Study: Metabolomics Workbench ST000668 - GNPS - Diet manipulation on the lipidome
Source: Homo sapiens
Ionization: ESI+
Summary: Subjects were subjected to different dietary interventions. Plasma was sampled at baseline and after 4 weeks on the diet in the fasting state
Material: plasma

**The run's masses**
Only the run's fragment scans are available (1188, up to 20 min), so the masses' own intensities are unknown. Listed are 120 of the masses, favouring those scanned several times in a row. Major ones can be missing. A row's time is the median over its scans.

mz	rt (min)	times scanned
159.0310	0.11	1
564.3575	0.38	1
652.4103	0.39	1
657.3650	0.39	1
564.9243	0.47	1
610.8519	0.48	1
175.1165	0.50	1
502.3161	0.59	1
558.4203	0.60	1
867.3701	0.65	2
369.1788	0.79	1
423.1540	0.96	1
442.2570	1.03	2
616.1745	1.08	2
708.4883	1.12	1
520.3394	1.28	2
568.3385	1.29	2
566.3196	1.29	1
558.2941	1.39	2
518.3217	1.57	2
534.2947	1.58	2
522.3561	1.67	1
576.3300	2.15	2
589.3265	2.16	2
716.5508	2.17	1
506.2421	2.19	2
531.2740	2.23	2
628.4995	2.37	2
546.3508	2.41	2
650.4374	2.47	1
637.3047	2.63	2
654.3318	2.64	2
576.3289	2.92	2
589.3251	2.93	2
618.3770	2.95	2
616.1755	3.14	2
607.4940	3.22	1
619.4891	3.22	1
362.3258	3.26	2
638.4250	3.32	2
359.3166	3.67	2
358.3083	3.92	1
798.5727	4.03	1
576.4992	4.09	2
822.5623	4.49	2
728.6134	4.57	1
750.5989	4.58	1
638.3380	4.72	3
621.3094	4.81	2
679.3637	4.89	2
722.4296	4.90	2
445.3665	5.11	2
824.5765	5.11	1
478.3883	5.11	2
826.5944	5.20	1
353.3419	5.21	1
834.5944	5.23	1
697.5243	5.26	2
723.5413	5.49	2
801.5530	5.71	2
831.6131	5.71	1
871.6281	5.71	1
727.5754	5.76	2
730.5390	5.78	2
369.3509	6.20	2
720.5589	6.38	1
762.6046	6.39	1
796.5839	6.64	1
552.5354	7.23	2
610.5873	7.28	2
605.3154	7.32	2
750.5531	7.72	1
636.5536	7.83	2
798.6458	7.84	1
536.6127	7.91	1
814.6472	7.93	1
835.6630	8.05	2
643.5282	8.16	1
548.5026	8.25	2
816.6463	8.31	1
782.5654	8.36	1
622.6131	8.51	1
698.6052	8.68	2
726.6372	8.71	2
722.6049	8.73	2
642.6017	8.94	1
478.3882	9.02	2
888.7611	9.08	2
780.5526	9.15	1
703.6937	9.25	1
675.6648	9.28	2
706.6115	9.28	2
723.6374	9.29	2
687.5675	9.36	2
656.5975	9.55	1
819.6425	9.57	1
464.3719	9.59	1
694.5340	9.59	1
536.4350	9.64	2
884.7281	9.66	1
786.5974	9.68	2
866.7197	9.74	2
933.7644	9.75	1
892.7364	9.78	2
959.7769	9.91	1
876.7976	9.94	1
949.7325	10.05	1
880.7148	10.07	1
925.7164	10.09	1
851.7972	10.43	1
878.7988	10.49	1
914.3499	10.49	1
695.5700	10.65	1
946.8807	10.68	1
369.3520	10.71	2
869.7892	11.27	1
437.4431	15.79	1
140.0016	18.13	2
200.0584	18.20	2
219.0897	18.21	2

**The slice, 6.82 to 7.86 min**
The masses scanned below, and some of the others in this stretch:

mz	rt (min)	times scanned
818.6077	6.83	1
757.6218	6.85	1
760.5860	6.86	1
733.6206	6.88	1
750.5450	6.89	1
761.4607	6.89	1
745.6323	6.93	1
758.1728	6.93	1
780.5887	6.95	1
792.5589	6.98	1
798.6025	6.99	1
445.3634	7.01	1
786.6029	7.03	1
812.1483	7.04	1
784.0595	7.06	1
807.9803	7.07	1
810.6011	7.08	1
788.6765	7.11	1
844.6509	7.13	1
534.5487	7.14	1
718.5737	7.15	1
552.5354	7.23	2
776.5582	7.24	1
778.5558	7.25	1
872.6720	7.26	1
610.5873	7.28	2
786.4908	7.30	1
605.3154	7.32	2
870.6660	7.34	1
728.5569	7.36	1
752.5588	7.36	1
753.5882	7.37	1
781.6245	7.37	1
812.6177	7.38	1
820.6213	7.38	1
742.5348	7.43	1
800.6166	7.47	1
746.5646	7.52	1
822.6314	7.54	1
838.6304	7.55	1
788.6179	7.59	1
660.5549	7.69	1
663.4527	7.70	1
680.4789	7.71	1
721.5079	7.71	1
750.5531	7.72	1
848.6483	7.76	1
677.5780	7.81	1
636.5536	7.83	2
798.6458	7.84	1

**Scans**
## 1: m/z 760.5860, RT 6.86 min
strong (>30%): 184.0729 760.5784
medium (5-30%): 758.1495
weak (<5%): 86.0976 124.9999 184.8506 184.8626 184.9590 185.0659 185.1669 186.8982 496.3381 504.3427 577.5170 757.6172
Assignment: Fragments are those of a phosphatidylcholine. Mass fits PC 34:1, C42H82NO8P, as [M+H]+.
Peaks:
  m/z 124.9999 C2H6O4P+
  m/z 184.0729 C5H15NO4P+
  m/z 496.3381 C24H51NO7P+
  m/z 760.5784 C42H83NO8P+ precursor

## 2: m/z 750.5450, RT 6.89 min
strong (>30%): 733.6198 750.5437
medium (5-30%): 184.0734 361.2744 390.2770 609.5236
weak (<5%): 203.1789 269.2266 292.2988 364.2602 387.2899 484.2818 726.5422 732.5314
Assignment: Ion formula C43H77NO7P+; adduct and structure open. Class: Glycerophospholipids.
Peaks:
  m/z 184.0734 C5H15NO4P+
  m/z 361.2744 C23H37O3+
  m/z 364.2602 C18H39NO4P+
  m/z 387.2899 C25H39O3+
  m/z 484.2818 C25H43NO6P+
  m/z 609.5236 C41H69O3+
  m/z 750.5437 C43H77NO7P+ precursor

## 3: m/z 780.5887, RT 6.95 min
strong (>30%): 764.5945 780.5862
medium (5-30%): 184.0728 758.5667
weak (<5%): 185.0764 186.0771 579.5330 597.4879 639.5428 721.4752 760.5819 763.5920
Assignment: Best ion formula, uncertain: C45H83NO7P+.

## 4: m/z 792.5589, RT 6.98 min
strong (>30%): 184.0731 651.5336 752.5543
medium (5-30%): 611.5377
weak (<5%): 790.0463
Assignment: Best ion formula, uncertain: C45H79NO8P+. A better scan would help confirm this.
Peaks:
  m/z 184.0731 C5H15NO4P+
  m/z 611.5377 C41H71O3+
  m/z 651.5336 C43H71O4+

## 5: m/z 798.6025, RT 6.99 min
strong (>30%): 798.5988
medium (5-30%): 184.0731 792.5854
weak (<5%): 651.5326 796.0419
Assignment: Likely formula C45H84NO8P ([M+H]+, ion C45H85NO8P+).
Peaks:
  m/z 184.0731 C5H15NO4P+
  m/z 798.5988 C45H85NO8P+ precursor

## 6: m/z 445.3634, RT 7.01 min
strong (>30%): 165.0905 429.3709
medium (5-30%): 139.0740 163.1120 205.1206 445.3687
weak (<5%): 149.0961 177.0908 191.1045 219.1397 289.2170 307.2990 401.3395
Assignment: Ranked ion formulas (unconfirmed): C24H49N2O5+ 0.45; C29H49O3+ 0.23. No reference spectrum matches.

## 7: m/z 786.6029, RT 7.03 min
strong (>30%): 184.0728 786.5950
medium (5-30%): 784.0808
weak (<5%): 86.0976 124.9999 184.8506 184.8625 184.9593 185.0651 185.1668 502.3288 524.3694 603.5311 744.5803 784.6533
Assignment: PC 36:2, C44H84NO8P, [M+H]+; phosphatidylcholine by its class-specific fragments.
Peaks:
  m/z 124.9999 C2H6O4P+
  m/z 184.0728 C5H15NO4P+
  m/z 524.3694 C26H55NO7P+
  m/z 603.5311 C39H71O4+
  m/z 786.5950 C44H85NO8P+ precursor

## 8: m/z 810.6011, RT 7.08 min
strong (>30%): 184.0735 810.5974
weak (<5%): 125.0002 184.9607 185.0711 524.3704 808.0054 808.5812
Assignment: Level 3: PC 38:4 | C46H84NO8P | [M+H]+.
Peaks:
  m/z 125.0002 C2H6O4P+
  m/z 184.0735 C5H15NO4P+
  m/z 810.5974 C46H85NO8P+ precursor

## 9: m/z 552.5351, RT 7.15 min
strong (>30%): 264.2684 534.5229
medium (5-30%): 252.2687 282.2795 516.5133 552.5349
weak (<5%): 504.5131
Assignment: Level 3: Cer 18:1;O2/17:0 | C35H69NO3 | [M+H]+.
Peaks:
  m/z 252.2687 C17H34N+
  m/z 264.2684 C18H34N+
  m/z 282.2795 C18H36NO+
  m/z 504.5131 C34H66NO+
  m/z 516.5133 C35H66NO+
  m/z 534.5229 C35H68NO2+
  m/z 552.5349 C35H70NO3+ precursor

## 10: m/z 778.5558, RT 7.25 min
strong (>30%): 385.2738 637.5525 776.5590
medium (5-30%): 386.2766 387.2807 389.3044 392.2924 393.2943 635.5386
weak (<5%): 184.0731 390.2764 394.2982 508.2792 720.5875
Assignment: Best ion formula, uncertain: C45H79NO7P+. The selected precursor is its M+2 isotope peak.

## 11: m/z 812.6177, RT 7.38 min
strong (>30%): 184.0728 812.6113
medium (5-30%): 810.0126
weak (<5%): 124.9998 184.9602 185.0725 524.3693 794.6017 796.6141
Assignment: PC 38:3, C46H86NO8P, [M+H]+; phosphatidylcholine by its class-specific fragments.
Peaks:
  m/z 184.0728 C5H15NO4P+
  m/z 812.6113 C46H87NO8P+ precursor

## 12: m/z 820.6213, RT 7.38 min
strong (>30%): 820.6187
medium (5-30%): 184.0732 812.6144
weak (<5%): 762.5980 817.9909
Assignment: Likely formula C48H86NO7P ([M+H]+, ion C48H87NO7P+). Class: Glycerophospholipids.
Peaks:
  m/z 184.0732 C5H15NO4P+
  m/z 820.6187 C48H87NO7P+ precursor

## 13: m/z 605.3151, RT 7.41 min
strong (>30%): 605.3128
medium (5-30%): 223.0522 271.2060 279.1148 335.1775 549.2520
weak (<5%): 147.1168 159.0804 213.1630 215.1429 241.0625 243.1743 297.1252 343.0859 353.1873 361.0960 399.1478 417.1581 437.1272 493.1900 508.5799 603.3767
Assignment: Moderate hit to Bis (2,4-di-tert-butylphenyl) pentaerythritol diphosphite, CC(C)(C)c1ccc(OP2OCC3(CO2)COP(Oc2ccc(C(C)(C)C)cc2C(C)(C)C)OC3)c(C(C)(C)C)c1; C33H50O6P2 as [M+H]+. The formula is firmer than the structure.
Peaks:
  m/z 159.0804 C11H11O+
  m/z 213.1630 C16H21+
  m/z 215.1429 C15H19O+
  m/z 223.0522 C11H12O3P+
  m/z 243.1743 C17H23O+
  m/z 271.2060 C19H27O+
  m/z 335.1775 C19H28O3P+
  m/z 605.3128 C33H51O6P2+ precursor

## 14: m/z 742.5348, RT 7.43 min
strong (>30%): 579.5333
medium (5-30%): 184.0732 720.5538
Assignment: Ranked ion formulas (unconfirmed): C39H78NNaO8P+ 0.09. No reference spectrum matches.

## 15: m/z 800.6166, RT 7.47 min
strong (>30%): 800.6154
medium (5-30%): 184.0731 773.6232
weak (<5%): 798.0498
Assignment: Likely formula C45H86NO8P ([M+H]+, ion C45H87NO8P+). Class: Glycerophospholipids.
Peaks:
  m/z 184.0731 C5H15NO4P+
  m/z 800.6154 C45H87NO8P+ precursor

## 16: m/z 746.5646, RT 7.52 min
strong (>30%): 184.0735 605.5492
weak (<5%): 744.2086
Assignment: Best ion formula, uncertain: C41H81NO8P+. Class: Glycerophospholipids.
Peaks:
  m/z 184.0735 C5H15NO4P+
  m/z 605.5492 C39H73O4+

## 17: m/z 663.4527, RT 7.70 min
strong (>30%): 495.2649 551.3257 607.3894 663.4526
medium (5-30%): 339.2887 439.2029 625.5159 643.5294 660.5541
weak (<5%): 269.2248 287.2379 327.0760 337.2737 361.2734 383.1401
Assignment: Likely Tris(2,4-di-tert-butylphenyl)phosphate, CC(C)(C)c1ccc(OP(=O)(Oc2ccc(C(C)(C)C)cc2C(C)(C)C)Oc2ccc(C(C)(C)C)cc2C(C)(C)C)c(C(C)(C)C)c1 (C42H63O4P, [M+H]+).
Structure candidates for C42H63O4P [M+H]+, most likely first:
  Tris(2,4-di-tert-butylphenyl)phosphate, CC(C)(C)c1ccc(OP(=O)(Oc2ccc(C(C)(C)C)cc2C(C)(C)C)Oc2ccc(C(C)(C)C)cc2C(C)(C)C)c(C(C)(C)C)c1 0.75
  tris(3,5-ditert-butylphenyl) phosphate, CC(C)(C)c1cc(OP(=O)(Oc2cc(C(C)(C)C)cc(C(C)(C)C)c2)Oc2cc(C(C)(C)C)cc(C(C)(C)C)c2)cc(C(C)(C)C)c1 0.04
  not listed 0.21
Peaks:
  m/z 287.2379 C20H31O+
  m/z 383.1401 C22H24O4P+
  m/z 439.2029 C26H32O4P+
  m/z 495.2649 C30H40O4P+
  m/z 551.3257 C34H48O4P+
  m/z 607.3894 C38H56O4P+
  m/z 663.4526 C42H64O4P+ precursor

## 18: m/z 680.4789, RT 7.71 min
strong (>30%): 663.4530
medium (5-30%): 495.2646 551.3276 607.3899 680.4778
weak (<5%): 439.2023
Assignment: Comes out with scan 17, and the two masses fit one molecule, C42H63O4P, as [M+H]+ there and [M+NH4]+ here. Likely Tris(2,4-di-tert-butylphenyl)phosphate, CC(C)(C)c1ccc(OP(=O)(Oc2ccc(C(C)(C)C)cc2C(C)(C)C)Oc2ccc(C(C)(C)C)cc2C(C)(C)C)c(C(C)(C)C)c1 (C42H63O4P, [M+NH4]+).
Structure candidates for C42H63O4P [M+NH4]+, most likely first:
  Tris(2,4-di-tert-butylphenyl)phosphate, CC(C)(C)c1ccc(OP(=O)(Oc2ccc(C(C)(C)C)cc2C(C)(C)C)Oc2ccc(C(C)(C)C)cc2C(C)(C)C)c(C(C)(C)C)c1 0.73
  tris(3,5-ditert-butylphenyl) phosphate, CC(C)(C)c1cc(OP(=O)(Oc2cc(C(C)(C)C)cc(C(C)(C)C)c2)Oc2cc(C(C)(C)C)cc(C(C)(C)C)c2)cc(C(C)(C)C)c1 0.04
  not listed 0.23
Peaks:
  m/z 495.2646 C30H40O4P+
  m/z 551.3276 C34H48O4P+
  m/z 607.3899 C38H56O4P+
  m/z 663.4530 C42H64O4P+
  m/z 680.4778 C42H67NO4P+ precursor

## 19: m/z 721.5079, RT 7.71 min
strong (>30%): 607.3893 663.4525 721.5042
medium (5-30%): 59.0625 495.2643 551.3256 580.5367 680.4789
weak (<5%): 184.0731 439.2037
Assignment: Best ion formula, uncertain: C44H70N2O4P+. Another ion of the same compound would help confirm this.
Peaks:
  m/z 439.2037 C26H32O4P+
  m/z 495.2643 C30H40O4P+
  m/z 551.3256 C34H48O4P+
  m/z 607.3893 C38H56O4P+
  m/z 663.4525 C42H64O4P+
  m/z 680.4789 C42H67NO4P+
  m/z 721.5042 C44H70N2O4P+ precursor

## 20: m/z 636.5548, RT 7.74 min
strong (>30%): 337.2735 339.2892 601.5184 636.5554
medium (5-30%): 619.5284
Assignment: Lipid: DG 18:1_18:2 (C39H70O5, [M+NH4]+).
Peaks:
  m/z 337.2735 C21H37O3+
  m/z 339.2892 C21H39O3+
  m/z 601.5184 C39H69O4+
  m/z 619.5284 C39H71O5+
  m/z 636.5554 C39H74NO5+ precursor

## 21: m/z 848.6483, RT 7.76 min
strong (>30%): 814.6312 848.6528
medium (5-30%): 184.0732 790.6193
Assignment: Best ion formula, uncertain: C50H91NO7P+. A better scan would help confirm this.

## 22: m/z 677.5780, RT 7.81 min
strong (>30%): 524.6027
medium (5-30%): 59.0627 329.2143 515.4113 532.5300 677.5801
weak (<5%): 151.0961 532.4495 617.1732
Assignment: Best ion formula, uncertain: C41H77N2O5+. Another ion of the same compound would help confirm this.

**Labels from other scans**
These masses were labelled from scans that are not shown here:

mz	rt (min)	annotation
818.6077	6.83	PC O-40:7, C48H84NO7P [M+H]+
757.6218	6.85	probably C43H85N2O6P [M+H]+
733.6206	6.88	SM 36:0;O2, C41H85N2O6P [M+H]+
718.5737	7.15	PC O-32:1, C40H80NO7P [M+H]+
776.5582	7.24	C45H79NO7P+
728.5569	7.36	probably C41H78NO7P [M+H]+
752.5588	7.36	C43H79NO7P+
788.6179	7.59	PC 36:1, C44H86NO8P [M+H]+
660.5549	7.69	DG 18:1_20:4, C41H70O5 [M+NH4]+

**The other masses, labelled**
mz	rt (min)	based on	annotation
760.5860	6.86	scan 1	PC 34:1, C42H82NO8P [M+H]+
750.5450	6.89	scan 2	C43H77NO7P+
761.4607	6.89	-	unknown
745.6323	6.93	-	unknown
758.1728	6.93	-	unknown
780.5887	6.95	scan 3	tentatively C45H83NO7P+
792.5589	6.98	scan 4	tentatively C45H79NO8P+
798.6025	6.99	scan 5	probably C45H84NO8P [M+H]+
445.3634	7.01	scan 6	unknown
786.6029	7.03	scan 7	PC 36:2, C44H84NO8P [M+H]+
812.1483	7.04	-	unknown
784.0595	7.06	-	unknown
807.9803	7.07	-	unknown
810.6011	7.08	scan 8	PC 38:4, C46H84NO8P [M+H]+
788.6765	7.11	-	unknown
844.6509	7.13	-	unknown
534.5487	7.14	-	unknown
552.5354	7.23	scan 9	Cer 18:1;O2/17:0, C35H69NO3 [M+H]+
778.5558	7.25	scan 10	perhaps an isotope peak of C45H79NO7P+
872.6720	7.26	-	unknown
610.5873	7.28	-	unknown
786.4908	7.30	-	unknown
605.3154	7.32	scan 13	tentatively Bis (2,4-di-tert-butylphenyl) pentaerythritol diphosphite or an isomer, C33H50O6P2 [M+H]+, usually a lab contaminant
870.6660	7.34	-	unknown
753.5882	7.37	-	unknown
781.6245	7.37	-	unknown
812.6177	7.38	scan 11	PC 38:3, C46H86NO8P [M+H]+
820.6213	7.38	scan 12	probably C48H86NO7P [M+H]+
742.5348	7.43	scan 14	unknown
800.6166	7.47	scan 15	probably C45H86NO8P [M+H]+
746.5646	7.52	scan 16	tentatively C41H81NO8P+
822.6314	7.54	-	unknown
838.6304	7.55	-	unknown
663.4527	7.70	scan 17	likely Tris(2,4-di-tert-butylphenyl)phosphate, C42H63O4P [M+H]+, usually a lab contaminant
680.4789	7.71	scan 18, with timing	probably [M+NH4]+ of the molecule that gives 663.4527 (likely Tris(2,4-di-tert-butylphenyl)phosphate), usually a lab contaminant
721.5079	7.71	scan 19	tentatively C44H70N2O4P+
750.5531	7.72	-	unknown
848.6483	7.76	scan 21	tentatively C50H91NO7P+
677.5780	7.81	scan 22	tentatively C41H77N2O5+
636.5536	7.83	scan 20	DG 18:1_18:2, C39H70O5 [M+NH4]+
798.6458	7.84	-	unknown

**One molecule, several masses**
- At 7.70 min, 2 masses probably come from one molecule, likely Tris(2,4-di-tert-butylphenyl)phosphate (C42H63O4P), usually a lab contaminant: 663.4527 [M+H]+ and 680.4789 [M+NH4]+.